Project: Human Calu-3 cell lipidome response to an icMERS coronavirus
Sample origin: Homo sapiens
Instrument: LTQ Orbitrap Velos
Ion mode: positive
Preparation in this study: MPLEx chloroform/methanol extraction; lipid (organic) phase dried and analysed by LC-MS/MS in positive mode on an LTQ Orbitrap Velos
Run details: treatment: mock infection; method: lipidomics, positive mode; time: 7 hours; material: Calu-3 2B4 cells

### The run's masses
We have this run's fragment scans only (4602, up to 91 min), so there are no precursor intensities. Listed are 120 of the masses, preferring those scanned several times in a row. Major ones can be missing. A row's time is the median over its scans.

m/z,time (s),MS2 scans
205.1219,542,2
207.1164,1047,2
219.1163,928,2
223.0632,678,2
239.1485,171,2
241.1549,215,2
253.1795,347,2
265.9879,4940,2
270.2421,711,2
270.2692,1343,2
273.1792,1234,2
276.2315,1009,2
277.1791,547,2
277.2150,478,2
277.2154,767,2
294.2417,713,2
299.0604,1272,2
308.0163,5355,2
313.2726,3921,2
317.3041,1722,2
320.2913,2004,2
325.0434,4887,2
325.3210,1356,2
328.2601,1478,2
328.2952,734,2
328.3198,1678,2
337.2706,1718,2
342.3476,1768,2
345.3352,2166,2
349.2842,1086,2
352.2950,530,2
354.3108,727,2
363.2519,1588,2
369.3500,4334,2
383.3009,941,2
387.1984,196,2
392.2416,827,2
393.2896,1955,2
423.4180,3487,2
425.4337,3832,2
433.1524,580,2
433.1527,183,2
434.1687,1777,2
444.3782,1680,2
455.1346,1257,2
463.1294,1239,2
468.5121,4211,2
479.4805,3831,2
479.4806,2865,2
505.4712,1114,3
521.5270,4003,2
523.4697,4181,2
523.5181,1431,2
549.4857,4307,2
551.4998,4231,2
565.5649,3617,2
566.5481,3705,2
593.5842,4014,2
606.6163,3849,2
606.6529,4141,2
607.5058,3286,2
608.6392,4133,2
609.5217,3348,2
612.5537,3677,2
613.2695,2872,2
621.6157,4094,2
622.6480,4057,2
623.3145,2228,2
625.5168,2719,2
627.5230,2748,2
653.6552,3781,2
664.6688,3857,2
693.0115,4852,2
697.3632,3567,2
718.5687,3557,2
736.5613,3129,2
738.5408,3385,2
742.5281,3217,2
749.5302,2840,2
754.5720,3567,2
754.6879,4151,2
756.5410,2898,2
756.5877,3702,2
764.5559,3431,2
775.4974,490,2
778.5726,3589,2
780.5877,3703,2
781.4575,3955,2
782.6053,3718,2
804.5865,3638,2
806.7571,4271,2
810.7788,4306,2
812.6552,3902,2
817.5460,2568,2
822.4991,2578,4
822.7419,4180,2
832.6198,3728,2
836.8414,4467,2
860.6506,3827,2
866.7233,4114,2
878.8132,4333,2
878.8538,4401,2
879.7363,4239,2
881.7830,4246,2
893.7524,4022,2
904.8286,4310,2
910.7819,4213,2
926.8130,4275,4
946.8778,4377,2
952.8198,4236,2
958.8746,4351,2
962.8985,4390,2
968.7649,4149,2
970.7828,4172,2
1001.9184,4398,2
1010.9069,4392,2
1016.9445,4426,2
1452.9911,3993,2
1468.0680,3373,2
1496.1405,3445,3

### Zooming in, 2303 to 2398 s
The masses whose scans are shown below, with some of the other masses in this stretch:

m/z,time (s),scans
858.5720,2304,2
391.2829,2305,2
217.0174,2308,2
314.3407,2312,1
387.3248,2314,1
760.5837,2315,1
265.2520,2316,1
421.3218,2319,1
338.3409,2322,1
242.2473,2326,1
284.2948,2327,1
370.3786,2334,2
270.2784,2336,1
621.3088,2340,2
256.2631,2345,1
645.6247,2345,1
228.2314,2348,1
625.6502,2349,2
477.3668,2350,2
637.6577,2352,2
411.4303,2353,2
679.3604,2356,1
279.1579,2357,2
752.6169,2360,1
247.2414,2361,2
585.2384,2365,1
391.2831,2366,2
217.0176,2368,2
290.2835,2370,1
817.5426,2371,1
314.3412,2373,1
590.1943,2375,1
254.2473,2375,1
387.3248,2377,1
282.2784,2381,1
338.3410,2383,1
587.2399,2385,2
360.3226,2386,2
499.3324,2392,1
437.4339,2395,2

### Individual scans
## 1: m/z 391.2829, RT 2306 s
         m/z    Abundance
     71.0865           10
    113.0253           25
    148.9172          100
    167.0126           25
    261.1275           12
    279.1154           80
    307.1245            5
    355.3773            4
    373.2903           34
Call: Ion formula probably C24H39O4+. A better scan would help confirm this. Much of the strong signal is not assigned to this ion.

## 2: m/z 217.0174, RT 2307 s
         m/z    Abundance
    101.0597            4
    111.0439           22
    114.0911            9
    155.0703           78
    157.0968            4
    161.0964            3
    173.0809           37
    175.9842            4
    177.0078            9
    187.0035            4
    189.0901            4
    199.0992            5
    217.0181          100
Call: Fragments with one fitting formula: 111.0439 C6H7O2+. No confident formula. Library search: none.

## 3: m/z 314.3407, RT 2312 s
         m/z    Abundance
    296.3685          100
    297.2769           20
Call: Ion formula probably C20H44NO+. A better scan would help confirm this.

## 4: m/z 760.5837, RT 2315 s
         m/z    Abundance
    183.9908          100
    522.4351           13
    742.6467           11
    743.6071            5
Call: The ion is C42H83NO8P+. A better scan would help confirm this.

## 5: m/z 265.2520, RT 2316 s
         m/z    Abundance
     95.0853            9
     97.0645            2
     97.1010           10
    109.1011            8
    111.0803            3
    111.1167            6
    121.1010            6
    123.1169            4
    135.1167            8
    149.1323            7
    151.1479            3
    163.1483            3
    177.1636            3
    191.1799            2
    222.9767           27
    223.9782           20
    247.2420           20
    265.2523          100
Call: The ion is C18H33O+.
Annotated peaks: 95.0853 = C7H11+; 97.0645 = C6H9O+; 97.1010 = C7H13+; 109.1011 = C8H13+; 111.0803 = C7H11O+; 111.1167 = C8H15+; 121.1010 = C9H13+; 123.1169 = C9H15+; 135.1167 = C10H15+; 149.1323 = C11H17+; 151.1479 = C11H19+; 163.1483 = C12H19+; 177.1636 = C13H21+ (loss of C5H12O); 191.1799 = C14H23+ (loss of C4H10O); 247.2420 = C18H31+ (loss of H2O); 265.2523 = C18H33O+ (precursor)

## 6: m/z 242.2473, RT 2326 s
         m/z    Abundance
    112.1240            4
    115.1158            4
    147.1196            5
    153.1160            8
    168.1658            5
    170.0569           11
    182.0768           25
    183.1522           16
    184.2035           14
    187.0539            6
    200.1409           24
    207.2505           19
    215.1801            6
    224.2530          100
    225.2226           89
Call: Ion formula probably C15H32NO+. A better scan would help confirm this. Much of the strong signal is not assigned to this ion.

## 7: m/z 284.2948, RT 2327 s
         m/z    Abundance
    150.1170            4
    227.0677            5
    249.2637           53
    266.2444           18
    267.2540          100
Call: The ion is C18H38NO+. A better scan would help confirm this.

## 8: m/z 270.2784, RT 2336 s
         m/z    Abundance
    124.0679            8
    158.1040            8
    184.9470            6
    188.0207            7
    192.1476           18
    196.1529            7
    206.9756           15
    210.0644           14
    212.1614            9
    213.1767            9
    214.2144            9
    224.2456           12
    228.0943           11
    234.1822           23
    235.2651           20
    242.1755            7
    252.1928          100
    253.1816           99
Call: Ion formula probably C17H36NO+. A better scan would help confirm this. Much of the strong signal is not assigned to this ion.

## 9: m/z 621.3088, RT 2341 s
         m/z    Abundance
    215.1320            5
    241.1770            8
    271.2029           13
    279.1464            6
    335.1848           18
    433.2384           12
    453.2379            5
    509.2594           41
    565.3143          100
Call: The ion is C33H51O7P2+. A better scan would help confirm this.

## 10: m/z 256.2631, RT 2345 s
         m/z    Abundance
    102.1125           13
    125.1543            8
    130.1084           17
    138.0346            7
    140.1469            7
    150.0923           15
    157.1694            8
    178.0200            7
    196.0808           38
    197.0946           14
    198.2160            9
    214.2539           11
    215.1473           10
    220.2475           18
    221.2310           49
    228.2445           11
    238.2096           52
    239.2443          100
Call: Ion formula probably C16H34NO+. Much of the strong signal is not assigned to this ion.

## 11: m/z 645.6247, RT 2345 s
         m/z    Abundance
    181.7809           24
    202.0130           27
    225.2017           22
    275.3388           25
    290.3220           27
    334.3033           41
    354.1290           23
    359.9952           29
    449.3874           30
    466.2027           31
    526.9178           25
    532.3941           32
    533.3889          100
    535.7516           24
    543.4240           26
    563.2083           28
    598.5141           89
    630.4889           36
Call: The ion is C40H82N2NaO2+. Another ion of the same compound would help confirm this.

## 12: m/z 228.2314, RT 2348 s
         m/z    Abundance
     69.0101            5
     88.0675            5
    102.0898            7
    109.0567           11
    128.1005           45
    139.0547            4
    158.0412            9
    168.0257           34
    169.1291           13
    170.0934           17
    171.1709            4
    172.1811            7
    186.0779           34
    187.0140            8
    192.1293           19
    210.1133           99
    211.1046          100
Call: Ion formula probably C14H30NO+. A better scan would help confirm this. Much of the strong signal is not assigned to this ion.

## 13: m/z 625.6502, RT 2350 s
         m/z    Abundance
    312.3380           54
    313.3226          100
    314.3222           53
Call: Ion formula probably C40H83N2O2+. The selected precursor is its M+2 isotope peak.

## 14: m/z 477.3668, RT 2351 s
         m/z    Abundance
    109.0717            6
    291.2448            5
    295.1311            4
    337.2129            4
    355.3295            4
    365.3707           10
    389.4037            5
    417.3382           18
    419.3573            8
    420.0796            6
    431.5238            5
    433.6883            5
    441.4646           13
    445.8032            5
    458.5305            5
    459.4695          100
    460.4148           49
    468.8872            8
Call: The ion is C28H49N2O4+. A better scan would help confirm this.

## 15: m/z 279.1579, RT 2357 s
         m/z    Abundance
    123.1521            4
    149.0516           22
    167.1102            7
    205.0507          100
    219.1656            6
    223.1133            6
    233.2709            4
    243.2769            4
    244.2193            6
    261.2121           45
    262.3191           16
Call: The ion is C16H23O4+. A better scan would help confirm this. Much of the strong signal is not assigned to this ion.

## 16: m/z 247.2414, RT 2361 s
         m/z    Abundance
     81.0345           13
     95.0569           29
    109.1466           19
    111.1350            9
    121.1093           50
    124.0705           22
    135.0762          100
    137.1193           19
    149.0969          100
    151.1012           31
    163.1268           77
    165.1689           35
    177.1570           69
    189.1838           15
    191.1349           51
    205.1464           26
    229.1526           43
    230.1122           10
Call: The ion is C18H31+. A better scan would help confirm this. Much of the strong signal is not assigned to this ion.

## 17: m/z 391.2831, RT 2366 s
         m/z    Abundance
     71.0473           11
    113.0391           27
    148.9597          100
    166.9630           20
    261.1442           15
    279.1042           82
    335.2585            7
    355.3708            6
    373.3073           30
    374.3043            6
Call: Ion formula probably C24H39O4+. Much of the strong signal is not assigned to this ion.

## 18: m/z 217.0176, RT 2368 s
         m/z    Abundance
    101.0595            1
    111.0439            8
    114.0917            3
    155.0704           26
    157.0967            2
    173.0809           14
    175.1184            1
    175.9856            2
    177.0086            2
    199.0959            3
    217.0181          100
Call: Fragments with one fitting formula: 111.0439 C6H7O2+. No confident formula. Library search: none.

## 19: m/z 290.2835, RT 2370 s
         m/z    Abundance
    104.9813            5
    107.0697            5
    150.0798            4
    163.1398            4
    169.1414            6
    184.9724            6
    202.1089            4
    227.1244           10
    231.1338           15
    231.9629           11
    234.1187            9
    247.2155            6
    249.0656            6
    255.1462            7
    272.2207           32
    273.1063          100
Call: Ion formula probably C20H36N+. A better scan would help confirm this.

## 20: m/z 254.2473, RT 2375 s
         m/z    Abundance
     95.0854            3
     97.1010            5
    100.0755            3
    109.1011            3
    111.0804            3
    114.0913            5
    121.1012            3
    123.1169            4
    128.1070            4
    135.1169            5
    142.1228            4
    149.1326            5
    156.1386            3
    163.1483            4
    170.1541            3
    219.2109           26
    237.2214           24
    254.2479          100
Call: A weak lead: FA 16:1 amide, C16H31NO, [M+H]+.
Annotated peaks: 95.0854 = C7H11+; 97.1010 = C7H13+; 100.0755 = C5H10NO+; 109.1011 = C8H13+; 111.0804 = C7H11O+; 114.0913 = C6H12NO+; 121.1012 = C9H13+; 123.1169 = C9H15+; 128.1070 = C7H14NO+; 135.1169 = C10H15+; 142.1228 = C8H16NO+; 156.1386 = C9H18NO+ (loss of C7H14); 170.1541 = C10H20NO+ (loss of C6H12); 219.2109 = C16H27+ (loss of H2O + NH3); 237.2214 = C16H29O+ (loss of NH3); 254.2479 = C16H32NO+ (precursor)

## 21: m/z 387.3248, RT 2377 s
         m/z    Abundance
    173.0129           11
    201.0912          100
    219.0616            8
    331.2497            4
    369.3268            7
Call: Ranked ion formulas (unconfirmed): C26H43O2+ 0.35. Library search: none.

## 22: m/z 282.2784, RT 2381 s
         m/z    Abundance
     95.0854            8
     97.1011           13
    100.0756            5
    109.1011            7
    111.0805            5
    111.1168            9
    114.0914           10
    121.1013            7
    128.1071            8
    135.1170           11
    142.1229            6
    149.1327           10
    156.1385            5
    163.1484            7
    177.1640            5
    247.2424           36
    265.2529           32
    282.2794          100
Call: A weak lead: FA 18:1 amide, C18H35NO, [M+H]+.
Annotated peaks: 95.0854 = C7H11+; 97.1011 = C7H13+; 100.0756 = C5H10NO+; 109.1011 = C8H13+; 111.0805 = C7H11O+; 111.1168 = C8H15+; 114.0914 = C6H12NO+; 121.1013 = C9H13+; 128.1071 = C7H14NO+; 135.1170 = C10H15+; 142.1229 = C8H16NO+; 149.1327 = C11H17+; 156.1385 = C9H18NO+; 247.2424 = C18H31+ (loss of H2O + NH3); 265.2529 = C18H33O+ (loss of NH3); 282.2794 = C18H36NO+ (precursor)

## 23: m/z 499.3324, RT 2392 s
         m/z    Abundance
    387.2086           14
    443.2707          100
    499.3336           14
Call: Ion formula probably C31H48O3P+.
Annotated peaks: 387.2086 = C23H32O3P+; 443.2707 = C27H40O3P+ (loss of C4H8); 499.3336 = C31H48O3P+ (precursor)

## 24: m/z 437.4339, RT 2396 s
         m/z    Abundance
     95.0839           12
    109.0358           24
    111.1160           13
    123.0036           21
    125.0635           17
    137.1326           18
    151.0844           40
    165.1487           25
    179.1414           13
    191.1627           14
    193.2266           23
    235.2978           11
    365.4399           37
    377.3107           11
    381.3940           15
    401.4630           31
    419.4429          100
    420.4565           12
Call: The ion is C29H57O2+. A better scan would help confirm this. Much of the strong signal is not assigned to this ion.

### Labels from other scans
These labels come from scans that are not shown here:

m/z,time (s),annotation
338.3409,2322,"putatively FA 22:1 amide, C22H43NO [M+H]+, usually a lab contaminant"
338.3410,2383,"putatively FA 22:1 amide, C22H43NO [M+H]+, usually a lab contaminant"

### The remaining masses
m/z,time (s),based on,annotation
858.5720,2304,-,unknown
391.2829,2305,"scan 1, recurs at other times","tentatively C24H39O4+ (the spectrum may be mixed) (perhaps background, or a peak's tail)"
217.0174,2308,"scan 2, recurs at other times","unknown (perhaps background, or a peak's tail)"
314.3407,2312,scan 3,tentatively C20H44NO+
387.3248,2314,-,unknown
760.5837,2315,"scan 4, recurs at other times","probably C42H83NO8P+ (perhaps background, or a peak's tail)"
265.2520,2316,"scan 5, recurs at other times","C18H33O+ (perhaps background, or a peak's tail)"
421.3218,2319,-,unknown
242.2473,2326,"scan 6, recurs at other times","tentatively C15H32NO+ (the spectrum may be mixed) (perhaps background, or a peak's tail)"
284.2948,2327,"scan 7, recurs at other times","probably C18H38NO+ (perhaps background, or a peak's tail)"
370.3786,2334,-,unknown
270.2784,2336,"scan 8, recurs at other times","tentatively C17H36NO+ (the spectrum may be mixed) (perhaps background, or a peak's tail)"
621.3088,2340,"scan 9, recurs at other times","probably C33H51O7P2+ (perhaps background, or a peak's tail)"
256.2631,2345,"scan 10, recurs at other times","tentatively C16H34NO+ (the spectrum may be mixed) (perhaps background, or a peak's tail)"
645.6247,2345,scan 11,probably C40H82N2NaO2+
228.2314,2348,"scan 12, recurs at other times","tentatively C14H30NO+ (the spectrum may be mixed) (perhaps background, or a peak's tail)"
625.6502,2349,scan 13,perhaps an isotope peak of C40H83N2O2+
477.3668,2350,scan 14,probably C28H49N2O4+
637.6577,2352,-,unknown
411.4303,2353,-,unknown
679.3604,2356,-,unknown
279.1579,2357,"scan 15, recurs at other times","probably C16H23O4+ (the spectrum may be mixed) (perhaps background, or a peak's tail)"
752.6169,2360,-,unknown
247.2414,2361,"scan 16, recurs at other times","probably C18H31+ (the spectrum may be mixed) (perhaps background, or a peak's tail)"
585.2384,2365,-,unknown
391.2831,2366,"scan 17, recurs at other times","tentatively C24H39O4+ (the spectrum may be mixed) (perhaps background, or a peak's tail)"
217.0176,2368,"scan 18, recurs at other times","unknown (perhaps background, or a peak's tail)"
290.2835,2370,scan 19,tentatively C20H36N+
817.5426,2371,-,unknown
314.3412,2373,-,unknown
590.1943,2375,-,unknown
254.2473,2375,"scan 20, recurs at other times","tentatively FA 16:1 amide, C16H31NO [M+H]+ (perhaps background, or a peak's tail)"
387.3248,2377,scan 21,unknown
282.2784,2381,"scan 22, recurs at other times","tentatively FA 18:1 amide, C18H35NO [M+H]+, usually a lab contaminant (perhaps background, or a peak's tail)"
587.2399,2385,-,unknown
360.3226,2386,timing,"probably [M+Na]+ of the molecule that gives 338.3410 (putatively FA 22:1 amide), usually a lab contaminant"
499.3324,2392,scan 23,tentatively C31H48O3P+
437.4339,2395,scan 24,probably C29H57O2+ (the spectrum may be mixed)

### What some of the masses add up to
- At 2383 s, 2 masses probably come from one molecule, putatively FA 22:1 amide (C22H43NO), usually a lab contaminant: 338.3410 [M+H]+ and 360.3226 [M+Na]+.